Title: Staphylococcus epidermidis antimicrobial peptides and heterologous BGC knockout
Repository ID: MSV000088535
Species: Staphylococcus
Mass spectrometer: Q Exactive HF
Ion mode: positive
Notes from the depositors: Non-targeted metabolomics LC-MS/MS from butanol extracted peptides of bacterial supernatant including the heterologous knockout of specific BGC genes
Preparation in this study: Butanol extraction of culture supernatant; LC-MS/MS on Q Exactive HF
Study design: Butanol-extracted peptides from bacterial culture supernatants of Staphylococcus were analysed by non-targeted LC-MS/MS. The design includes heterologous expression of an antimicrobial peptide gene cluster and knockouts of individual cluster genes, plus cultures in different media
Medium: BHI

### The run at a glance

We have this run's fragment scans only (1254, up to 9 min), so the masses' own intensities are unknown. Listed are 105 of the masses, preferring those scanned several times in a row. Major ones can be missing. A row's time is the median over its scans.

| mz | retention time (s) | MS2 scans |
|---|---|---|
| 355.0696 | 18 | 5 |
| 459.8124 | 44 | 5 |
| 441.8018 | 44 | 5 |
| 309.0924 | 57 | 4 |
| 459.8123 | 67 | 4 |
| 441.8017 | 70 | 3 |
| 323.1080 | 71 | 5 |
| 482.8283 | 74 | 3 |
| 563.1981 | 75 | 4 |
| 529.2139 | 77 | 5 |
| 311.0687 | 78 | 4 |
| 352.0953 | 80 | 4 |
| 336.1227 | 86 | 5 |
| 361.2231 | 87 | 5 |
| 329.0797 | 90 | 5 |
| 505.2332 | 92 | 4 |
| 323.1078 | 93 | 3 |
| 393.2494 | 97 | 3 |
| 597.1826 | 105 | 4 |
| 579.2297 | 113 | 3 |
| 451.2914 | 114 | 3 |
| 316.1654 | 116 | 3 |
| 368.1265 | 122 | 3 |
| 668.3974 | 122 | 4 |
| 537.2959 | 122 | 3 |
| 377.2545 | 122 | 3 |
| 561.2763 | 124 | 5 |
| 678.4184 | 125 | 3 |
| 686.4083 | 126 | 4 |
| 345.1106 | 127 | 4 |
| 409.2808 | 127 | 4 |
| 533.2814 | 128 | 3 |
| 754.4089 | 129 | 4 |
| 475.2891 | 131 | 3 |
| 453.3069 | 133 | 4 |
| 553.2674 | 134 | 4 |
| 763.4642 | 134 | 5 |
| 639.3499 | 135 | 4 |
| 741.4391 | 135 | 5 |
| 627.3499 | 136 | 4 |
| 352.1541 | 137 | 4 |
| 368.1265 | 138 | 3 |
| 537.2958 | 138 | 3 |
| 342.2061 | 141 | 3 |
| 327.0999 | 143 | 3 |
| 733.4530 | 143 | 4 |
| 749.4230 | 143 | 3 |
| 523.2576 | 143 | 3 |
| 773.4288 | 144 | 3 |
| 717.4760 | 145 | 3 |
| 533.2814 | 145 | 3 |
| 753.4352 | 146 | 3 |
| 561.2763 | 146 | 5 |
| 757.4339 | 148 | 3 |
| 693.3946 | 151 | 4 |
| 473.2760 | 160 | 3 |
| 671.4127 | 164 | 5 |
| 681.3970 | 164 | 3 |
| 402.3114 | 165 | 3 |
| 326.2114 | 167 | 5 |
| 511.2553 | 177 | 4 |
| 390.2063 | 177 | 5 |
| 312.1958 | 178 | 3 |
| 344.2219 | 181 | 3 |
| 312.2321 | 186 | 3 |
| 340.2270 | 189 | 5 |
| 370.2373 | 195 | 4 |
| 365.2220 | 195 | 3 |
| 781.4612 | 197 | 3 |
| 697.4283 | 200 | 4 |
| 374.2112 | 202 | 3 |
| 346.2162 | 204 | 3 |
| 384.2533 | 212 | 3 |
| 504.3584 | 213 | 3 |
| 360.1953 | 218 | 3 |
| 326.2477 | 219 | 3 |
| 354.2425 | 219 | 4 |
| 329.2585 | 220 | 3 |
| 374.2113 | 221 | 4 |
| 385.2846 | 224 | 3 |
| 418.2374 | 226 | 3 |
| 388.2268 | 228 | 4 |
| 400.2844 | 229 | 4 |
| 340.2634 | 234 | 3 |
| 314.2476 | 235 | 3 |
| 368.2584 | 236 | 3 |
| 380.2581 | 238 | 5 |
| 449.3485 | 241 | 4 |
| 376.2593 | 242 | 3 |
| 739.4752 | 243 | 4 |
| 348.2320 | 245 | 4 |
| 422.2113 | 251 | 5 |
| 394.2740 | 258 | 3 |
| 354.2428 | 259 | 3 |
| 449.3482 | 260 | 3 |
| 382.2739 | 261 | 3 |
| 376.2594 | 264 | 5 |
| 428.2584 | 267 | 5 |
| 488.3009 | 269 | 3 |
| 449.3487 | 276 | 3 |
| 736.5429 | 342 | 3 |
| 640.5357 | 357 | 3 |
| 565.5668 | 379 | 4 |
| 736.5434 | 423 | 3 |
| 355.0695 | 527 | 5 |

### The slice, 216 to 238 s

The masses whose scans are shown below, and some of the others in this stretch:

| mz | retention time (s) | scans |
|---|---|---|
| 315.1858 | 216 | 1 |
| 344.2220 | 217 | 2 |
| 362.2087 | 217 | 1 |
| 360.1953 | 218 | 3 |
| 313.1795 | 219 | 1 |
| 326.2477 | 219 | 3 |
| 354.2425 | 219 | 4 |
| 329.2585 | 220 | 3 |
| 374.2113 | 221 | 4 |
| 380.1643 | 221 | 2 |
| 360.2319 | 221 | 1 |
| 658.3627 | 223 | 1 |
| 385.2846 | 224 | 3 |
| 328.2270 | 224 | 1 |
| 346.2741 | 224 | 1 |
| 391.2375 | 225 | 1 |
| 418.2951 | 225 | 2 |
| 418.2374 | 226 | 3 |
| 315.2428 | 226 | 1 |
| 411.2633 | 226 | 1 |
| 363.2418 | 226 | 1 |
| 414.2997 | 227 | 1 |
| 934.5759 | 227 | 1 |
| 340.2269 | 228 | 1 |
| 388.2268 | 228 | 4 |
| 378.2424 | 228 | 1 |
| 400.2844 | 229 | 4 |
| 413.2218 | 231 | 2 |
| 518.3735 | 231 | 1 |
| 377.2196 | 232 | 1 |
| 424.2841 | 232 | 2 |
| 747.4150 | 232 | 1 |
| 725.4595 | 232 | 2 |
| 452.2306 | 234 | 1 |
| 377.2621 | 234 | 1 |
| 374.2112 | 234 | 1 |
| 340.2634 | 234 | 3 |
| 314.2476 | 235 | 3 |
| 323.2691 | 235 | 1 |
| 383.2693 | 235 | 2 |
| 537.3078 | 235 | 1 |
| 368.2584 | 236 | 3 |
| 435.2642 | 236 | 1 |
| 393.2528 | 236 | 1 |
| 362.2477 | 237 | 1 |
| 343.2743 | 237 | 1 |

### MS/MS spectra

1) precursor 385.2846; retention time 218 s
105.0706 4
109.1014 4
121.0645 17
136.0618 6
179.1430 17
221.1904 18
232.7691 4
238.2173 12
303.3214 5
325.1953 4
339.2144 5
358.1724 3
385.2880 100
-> Tentative composition C24H37N2O2+.
Structure candidates for C24H33NO2 [M+NH4]+, most likely first:
COc1ccc(CNCCC2(c3ccccc3)CCOC(C(C)C)C2)cc1: 0.17
none of these: 0.83
Fragment ions:
385.2880 C24H37N2O2+ precursor
238.2173 C15H28NO+ (C9H9NO lost)
221.1904 C15H25O+ (C9H12N2O lost)
179.1430 C12H19O+
121.0645 C8H9O+
109.1014 C8H13+
105.0706 C8H9+

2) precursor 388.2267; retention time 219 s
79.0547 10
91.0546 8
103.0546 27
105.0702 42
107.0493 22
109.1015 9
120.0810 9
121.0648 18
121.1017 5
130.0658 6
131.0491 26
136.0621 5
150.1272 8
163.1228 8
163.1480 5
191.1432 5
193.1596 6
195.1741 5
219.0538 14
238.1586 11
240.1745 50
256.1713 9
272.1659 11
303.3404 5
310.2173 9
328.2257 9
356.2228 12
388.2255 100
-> Low-mass fragments fit 136.0621 C5H6N5+, 131.0491 C9H7O+, 130.0658 C9H8N+, 121.1017 C9H13+, 121.0648 C8H9O+, 120.0810 C8H10N+, 109.1015 C8H13+, 107.0493 C7H7O+, 105.0702 C8H9+, 103.0546 C8H7+, 91.0546 C7H7+, 79.0547 C6H7+. Possible markers: 120.0810 (phenylalanine immonium), 91.0546 (benzyl or tropylium). No confident formula. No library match.

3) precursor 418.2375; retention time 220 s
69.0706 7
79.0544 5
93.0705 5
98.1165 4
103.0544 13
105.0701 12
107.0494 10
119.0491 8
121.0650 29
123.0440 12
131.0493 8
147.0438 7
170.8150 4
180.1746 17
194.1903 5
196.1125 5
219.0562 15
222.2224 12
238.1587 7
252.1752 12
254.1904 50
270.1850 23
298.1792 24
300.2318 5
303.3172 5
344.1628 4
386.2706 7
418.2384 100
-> Tentative composition C27H32NO3+. This ion alone may not settle the call.
Fragment ions:
418.2384 C27H32NO3+ precursor
254.1904 C18H24N+ (C9H8O3 lost)
252.1752 C18H22N+ (C9H10O3 lost)
238.1587 C17H20N+ (C10H12O3 lost)
196.1125 C14H14N+
194.1903 C13H24N+
180.1746 C12H22N+
147.0438 C9H7O2+
131.0493 C9H7O+
123.0440 C7H7O2+
121.0650 C8H9O+
119.0491 C8H7O+
107.0494 C7H7O+
105.0701 C8H9+
103.0544 C8H7+
93.0705 C7H9+
79.0544 C6H7+
69.0706 C5H9+

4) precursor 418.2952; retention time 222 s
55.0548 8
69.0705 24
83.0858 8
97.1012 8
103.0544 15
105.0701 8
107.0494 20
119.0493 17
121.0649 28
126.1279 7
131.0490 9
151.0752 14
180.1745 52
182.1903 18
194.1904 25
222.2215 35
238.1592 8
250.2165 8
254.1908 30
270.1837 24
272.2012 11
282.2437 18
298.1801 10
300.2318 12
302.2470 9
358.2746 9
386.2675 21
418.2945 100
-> Ion formula C25H40NO4+; adduct and structure open.
Fragment ions:
418.2945 C25H40NO4+ precursor
358.2746 C23H36NO2+ (C2H4O2 lost)
282.2437 C17H32NO2+ (C8H8O2 lost)
272.2012 C18H26NO+ (C7H14O3 lost)
254.1908 C18H24N+ (C7H16O4 lost)
250.2165 C16H28NO+ (C9H12O3 lost)
222.2215 C15H28N+ (C10H12O4 lost)
194.1904 C13H24N+
182.1903 C12H24N+
180.1745 C12H22N+
151.0752 C9H11O2+
131.0490 C9H7O+
126.1279 C8H16N+
121.0649 C8H9O+
119.0493 C8H7O+
107.0494 C7H7O+
105.0701 C8H9+
103.0544 C8H7+
97.1012 C7H13+
83.0858 C6H11+
69.0705 C5H9+
55.0548 C4H7+

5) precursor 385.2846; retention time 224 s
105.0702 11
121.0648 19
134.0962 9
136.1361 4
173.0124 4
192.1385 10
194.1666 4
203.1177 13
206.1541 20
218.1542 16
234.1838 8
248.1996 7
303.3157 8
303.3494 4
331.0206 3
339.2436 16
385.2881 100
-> Tentative composition C24H37N2O2+.
Fragment ions:
385.2881 C24H37N2O2+ precursor
339.2436 C22H31N2O+ (C2H6O lost)
218.1542 C14H20NO+ (C10H17NO lost)
206.1541 C13H20NO+ (C11H17NO lost)
203.1177 C12H15N2O+ (C12H22O lost)
192.1385 C12H18NO+ (C12H19NO lost)
134.0962 C9H12N+
121.0648 C8H9O+
105.0702 C8H9+

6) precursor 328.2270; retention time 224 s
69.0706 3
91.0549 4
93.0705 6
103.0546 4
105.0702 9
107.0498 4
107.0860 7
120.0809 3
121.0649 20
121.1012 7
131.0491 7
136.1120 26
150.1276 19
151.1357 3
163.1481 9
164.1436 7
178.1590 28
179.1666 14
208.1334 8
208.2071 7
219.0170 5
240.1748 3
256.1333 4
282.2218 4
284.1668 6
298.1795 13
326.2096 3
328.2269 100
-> Likely formula C21H29NO2 ([M+H]+, ion C21H30NO2+).
Fragment ions:
328.2269 C21H30NO2+ precursor
282.2218 C20H28N+ (CH2O2 lost)
256.1333 C16H18NO2+ (C5H12 lost)
240.1748 C17H22N+ (C4H8O2 lost)
208.2071 C14H26N+ (C7H4O2 lost)
208.1334 C12H18NO2+ (C9H12 lost)
178.1590 C12H20N+ (C9H10O2 lost)
164.1436 C11H18N+ (C10H12O2 lost)
163.1481 C12H19+ (C9H11NO2 lost)
150.1276 C10H16N+ (C11H14O2 lost)
136.1120 C9H14N+ (C12H16O2 lost)
131.0491 C9H7O+ (C12H23NO lost)
121.1012 C9H13+
121.0649 C8H9O+
120.0809 C8H10N+
107.0860 C8H11+
107.0498 C7H7O+
105.0702 C8H9+
103.0546 C8H7+
93.0705 C7H9+
91.0549 C7H7+
69.0706 C5H9+

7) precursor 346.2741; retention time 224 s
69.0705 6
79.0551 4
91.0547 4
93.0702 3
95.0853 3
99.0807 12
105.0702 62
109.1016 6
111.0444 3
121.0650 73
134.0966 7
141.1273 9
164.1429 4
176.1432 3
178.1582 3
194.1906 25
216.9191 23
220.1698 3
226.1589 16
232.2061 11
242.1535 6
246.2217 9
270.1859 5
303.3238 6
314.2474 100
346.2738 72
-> Likely formula C22H35NO2 ([M+H]+, ion C22H36NO2+).
Fragment ions:
346.2738 C22H36NO2+ precursor
246.2217 C17H28N+ (C5H8O2 lost)
232.2061 C16H26N+ (C6H10O2 lost)
194.1906 C13H24N+ (C9H12O2 lost)
164.1429 C11H18N+ (C11H18O2 lost)
141.1273 C9H17O+
134.0966 C9H12N+
121.0650 C8H9O+
109.1016 C8H13+
105.0702 C8H9+
99.0807 C6H11O+
69.0705 C5H9+

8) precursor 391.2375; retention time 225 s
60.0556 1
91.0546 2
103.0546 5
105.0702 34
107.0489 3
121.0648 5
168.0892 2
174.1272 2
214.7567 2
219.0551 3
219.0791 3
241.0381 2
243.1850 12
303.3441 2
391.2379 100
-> Tentative composition C25H31N2O2+. This ion alone may not settle the call.
Fragment ions:
391.2379 C25H31N2O2+ precursor
121.0648 C8H9O+
107.0489 C7H7O+
105.0702 C8H9+
103.0546 C8H7+
91.0546 C7H7+

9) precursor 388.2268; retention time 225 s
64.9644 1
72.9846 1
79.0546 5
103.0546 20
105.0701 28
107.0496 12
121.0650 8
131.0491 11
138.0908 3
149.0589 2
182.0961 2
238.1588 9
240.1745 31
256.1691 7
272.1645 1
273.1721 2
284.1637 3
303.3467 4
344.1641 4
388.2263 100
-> Tentative composition C26H30NO2+.
Fragment ions:
388.2263 C26H30NO2+ precursor
272.1645 C17H22NO2+ (C9H8 lost)
240.1745 C17H22N+ (C9H8O2 lost)
238.1588 C17H20N+ (C9H10O2 lost)
182.0961 C13H12N+
138.0908 C8H12NO+
131.0491 C9H7O+
121.0650 C8H9O+
107.0496 C7H7O+
105.0701 C8H9+
103.0546 C8H7+
79.0546 C6H7+

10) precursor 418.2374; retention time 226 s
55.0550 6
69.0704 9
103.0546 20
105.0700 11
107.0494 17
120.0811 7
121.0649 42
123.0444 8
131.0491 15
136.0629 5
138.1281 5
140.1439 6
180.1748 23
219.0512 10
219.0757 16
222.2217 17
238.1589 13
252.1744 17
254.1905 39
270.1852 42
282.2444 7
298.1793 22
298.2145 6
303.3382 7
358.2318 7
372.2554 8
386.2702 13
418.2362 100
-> Low-mass fragments fit 140.1439 C9H18N+, 138.1281 C9H16N+, 131.0491 C9H7O+, 123.0444 C7H7O2+, 121.0649 C8H9O+, 120.0811 C8H10N+, 107.0494 C7H7O+, 105.0700 C8H9+, 103.0546 C8H7+, 69.0704 C5H9+. Possible markers: 120.0811 (phenylalanine immonium). No confident formula. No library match.

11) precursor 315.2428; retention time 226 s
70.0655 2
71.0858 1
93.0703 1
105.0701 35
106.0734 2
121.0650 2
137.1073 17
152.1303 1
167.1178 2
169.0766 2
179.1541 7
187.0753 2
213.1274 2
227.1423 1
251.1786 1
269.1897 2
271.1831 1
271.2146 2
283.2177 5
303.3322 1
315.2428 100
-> Ion formula C20H31N2O+; adduct and structure open.
Fragment ions:
315.2428 C20H31N2O+ precursor
283.2177 C19H27N2+ (CH4O lost)
213.1274 C15H17O+ (C5H14N2 lost)
179.1541 C11H19N2+ (C9H12O lost)
169.0766 C11H9N2+
167.1178 C9H15N2O+ (C11H16 lost)
137.1073 C8H13N2+ (C12H18O lost)
121.0650 C8H9O+ (C12H22N2 lost)
105.0701 C8H9+
70.0655 C4H8N+

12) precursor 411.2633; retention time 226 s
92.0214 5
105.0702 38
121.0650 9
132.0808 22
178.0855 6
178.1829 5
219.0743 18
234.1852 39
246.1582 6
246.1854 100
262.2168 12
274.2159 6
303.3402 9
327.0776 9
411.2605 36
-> Low-mass fragments fit 132.0808 C9H10N+, 121.0650 C8H9O+, 105.0702 C8H9+. Ranked ion formulas (unconfirmed): C25H35N2O3+ 0.34. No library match.

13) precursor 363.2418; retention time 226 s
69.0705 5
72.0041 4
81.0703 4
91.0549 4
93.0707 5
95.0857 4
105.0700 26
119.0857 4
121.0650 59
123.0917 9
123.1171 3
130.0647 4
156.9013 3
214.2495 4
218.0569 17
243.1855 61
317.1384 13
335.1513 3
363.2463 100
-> Low-mass fragments fit 123.1171 C9H15+, 123.0917 C7H11N2+, 121.0650 C8H9O+, 119.0857 C9H11+, 105.0700 C8H9+, 95.0857 C7H11+, 91.0549 C7H7+, 81.0703 C6H9+, 69.0705 C5H9+. No confident formula. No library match.

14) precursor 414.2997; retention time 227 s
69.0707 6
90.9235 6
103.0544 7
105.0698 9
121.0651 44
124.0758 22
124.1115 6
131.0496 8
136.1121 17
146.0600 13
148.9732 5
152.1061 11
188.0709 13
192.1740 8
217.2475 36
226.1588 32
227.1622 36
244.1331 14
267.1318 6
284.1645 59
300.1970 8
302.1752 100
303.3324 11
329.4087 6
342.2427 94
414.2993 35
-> Tentative composition C26H40NO3+.
Fragment ions:
414.2993 C26H40NO3+ precursor
342.2427 C22H32NO2+ (C4H8O lost)
302.1752 C18H24NO3+ (C8H16 lost)
300.1970 C19H26NO2+ (C7H14O lost)
284.1645 C18H22NO2+ (C8H18O lost)
244.1331 C15H18NO2+ (C11H22O lost)
226.1588 C16H20N+ (C10H20O3 lost)
188.0709 C11H10NO2+
146.0600 C9H8NO+
136.1121 C9H14N+
131.0496 C9H7O+
124.1115 C8H14N+
124.0758 C7H10NO+
121.0651 C8H9O+
105.0698 C8H9+
103.0544 C8H7+
69.0707 C5H9+

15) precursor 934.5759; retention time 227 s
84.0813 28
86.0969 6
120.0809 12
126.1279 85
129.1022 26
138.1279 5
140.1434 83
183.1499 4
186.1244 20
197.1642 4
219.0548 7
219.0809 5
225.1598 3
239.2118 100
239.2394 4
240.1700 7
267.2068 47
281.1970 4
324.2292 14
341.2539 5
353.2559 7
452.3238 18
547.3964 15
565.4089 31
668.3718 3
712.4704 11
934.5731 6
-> Low-mass fragments fit 140.1434 C9H18N+, 138.1279 C9H16N+, 129.1022 C6H13N2O+, 126.1279 C8H16N+, 120.0809 C8H10N+, 86.0969 C5H12N+, 84.0813 C5H10N+. Possible markers: 84.0813 (lysine or pipecolate immonium). No confident formula. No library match.

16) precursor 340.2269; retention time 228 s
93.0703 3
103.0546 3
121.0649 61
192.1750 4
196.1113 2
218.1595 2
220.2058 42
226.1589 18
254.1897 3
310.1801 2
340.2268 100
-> Likely formula C22H29NO2 ([M+H]+, ion C22H30NO2+).
Structure candidates for C22H29NO2 [M+H]+, most likely first:
N-[2-(4-hydroxyphenyl)ethyl]-8-phenyloctanamide, O=C(CCCCCCCc1ccccc1)NCCc1ccc(O)cc1: 0.44
CC(C)(C)c1ccc(CCCNC(Cc2ccccc2)C(=O)O)cc1: 0.12
none of these: 0.44
Fragment ions:
340.2268 C22H30NO2+ precursor
226.1589 C16H20N+ (C6H10O2 lost)
220.2058 C15H26N+ (C7H4O2 lost)
192.1750 C13H22N+ (C9H8O2 lost)
121.0649 C8H9O+
103.0546 C8H7+
93.0703 C7H9+

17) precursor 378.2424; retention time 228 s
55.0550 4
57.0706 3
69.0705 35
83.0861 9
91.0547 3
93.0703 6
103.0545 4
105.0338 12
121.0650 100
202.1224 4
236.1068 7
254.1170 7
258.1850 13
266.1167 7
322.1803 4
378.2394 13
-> Tentative composition C25H32NO2+.
Fragment ions:
378.2394 C25H32NO2+ precursor
322.1803 C21H24NO2+ (C4H8 lost)
258.1850 C17H24NO+ (C8H8O lost)
236.1068 C16H14NO+ (C9H18O lost)
202.1224 C13H16NO+ (C12H16O lost)
121.0650 C8H9O+
105.0338 C7H5O+
93.0703 C7H9+
83.0861 C6H11+
69.0705 C5H9+
55.0550 C4H7+

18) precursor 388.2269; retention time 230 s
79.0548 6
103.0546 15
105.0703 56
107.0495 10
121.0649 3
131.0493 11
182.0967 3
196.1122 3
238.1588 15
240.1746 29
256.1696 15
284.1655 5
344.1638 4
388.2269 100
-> Tentative composition C26H30NO2+.
Fragment ions:
388.2269 C26H30NO2+ precursor
284.1655 C18H22NO2+ (C8H8 lost)
256.1696 C17H22NO+ (C9H8O lost)
240.1746 C17H22N+ (C9H8O2 lost)
238.1588 C17H20N+ (C9H10O2 lost)
196.1122 C14H14N+ (C12H16O2 lost)
182.0967 C13H12N+
131.0493 C9H7O+
121.0649 C8H9O+
107.0495 C7H7O+
105.0703 C8H9+
103.0546 C8H7+
79.0548 C6H7+

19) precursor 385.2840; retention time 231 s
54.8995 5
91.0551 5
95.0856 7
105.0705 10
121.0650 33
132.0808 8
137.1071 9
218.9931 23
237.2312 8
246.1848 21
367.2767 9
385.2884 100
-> Low-mass fragments fit 132.0808 C9H10N+, 121.0650 C8H9O+, 105.0705 C8H9+, 95.0856 C7H11+. No confident formula. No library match.

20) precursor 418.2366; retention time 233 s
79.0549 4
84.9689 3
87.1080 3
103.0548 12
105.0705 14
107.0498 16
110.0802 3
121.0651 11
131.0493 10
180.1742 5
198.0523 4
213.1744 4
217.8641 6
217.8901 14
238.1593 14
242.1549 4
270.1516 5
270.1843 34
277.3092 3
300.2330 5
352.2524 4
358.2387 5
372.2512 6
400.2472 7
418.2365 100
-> Low-mass fragments fit 121.0651 C8H9O+, 107.0498 C7H7O+, 105.0705 C8H9+, 103.0548 C8H7+. No confident formula. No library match.

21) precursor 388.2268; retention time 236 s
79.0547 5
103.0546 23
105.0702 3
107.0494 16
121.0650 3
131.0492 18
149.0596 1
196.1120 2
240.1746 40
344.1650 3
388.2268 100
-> Tentative composition C26H30NO2+.
Fragment ions:
388.2268 C26H30NO2+ precursor
344.1650 C23H22NO2+ (C3H8 lost)
240.1746 C17H22N+ (C9H8O2 lost)
196.1120 C14H14N+ (C12H16O2 lost)
131.0492 C9H7O+
121.0650 C8H9O+
107.0494 C7H7O+
105.0702 C8H9+
103.0546 C8H7+
79.0547 C6H7+

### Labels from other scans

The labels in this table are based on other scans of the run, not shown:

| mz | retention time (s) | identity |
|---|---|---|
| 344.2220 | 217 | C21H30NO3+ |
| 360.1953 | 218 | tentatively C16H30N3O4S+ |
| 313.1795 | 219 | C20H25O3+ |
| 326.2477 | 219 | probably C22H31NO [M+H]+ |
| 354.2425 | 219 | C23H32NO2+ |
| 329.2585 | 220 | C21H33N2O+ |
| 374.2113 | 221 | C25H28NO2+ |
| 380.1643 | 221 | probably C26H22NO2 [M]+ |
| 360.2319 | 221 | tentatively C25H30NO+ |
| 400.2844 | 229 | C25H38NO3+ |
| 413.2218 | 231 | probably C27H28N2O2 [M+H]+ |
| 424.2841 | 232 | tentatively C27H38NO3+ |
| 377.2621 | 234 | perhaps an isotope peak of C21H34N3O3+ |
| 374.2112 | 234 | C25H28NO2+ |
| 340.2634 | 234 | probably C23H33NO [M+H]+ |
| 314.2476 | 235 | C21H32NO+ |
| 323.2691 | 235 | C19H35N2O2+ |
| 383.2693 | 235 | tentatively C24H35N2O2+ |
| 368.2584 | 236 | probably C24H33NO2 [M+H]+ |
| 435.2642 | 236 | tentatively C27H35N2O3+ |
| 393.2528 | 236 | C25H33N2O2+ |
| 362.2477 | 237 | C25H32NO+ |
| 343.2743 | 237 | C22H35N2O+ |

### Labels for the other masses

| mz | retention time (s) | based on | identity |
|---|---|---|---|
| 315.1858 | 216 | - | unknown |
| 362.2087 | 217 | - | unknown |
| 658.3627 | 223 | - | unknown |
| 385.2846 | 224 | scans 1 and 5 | tentatively C24H37N2O2+ |
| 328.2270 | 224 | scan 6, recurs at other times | probably C21H29NO2 [M+H]+ (perhaps background, or a peak's tail) |
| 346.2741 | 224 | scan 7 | probably C22H35NO2 [M+H]+ |
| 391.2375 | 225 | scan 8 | tentatively C25H31N2O2+ |
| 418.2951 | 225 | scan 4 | C25H40NO4+ |
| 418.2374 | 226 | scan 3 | tentatively C27H32NO3+ |
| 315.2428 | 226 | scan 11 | C20H31N2O+ |
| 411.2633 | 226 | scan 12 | unknown |
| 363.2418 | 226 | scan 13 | unknown |
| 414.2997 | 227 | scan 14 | tentatively C26H40NO3+ |
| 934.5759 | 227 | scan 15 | unknown |
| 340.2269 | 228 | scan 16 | probably C22H29NO2 [M+H]+ |
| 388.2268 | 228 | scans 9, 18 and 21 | tentatively C26H30NO2+ |
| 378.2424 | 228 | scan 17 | tentatively C25H32NO2+ |
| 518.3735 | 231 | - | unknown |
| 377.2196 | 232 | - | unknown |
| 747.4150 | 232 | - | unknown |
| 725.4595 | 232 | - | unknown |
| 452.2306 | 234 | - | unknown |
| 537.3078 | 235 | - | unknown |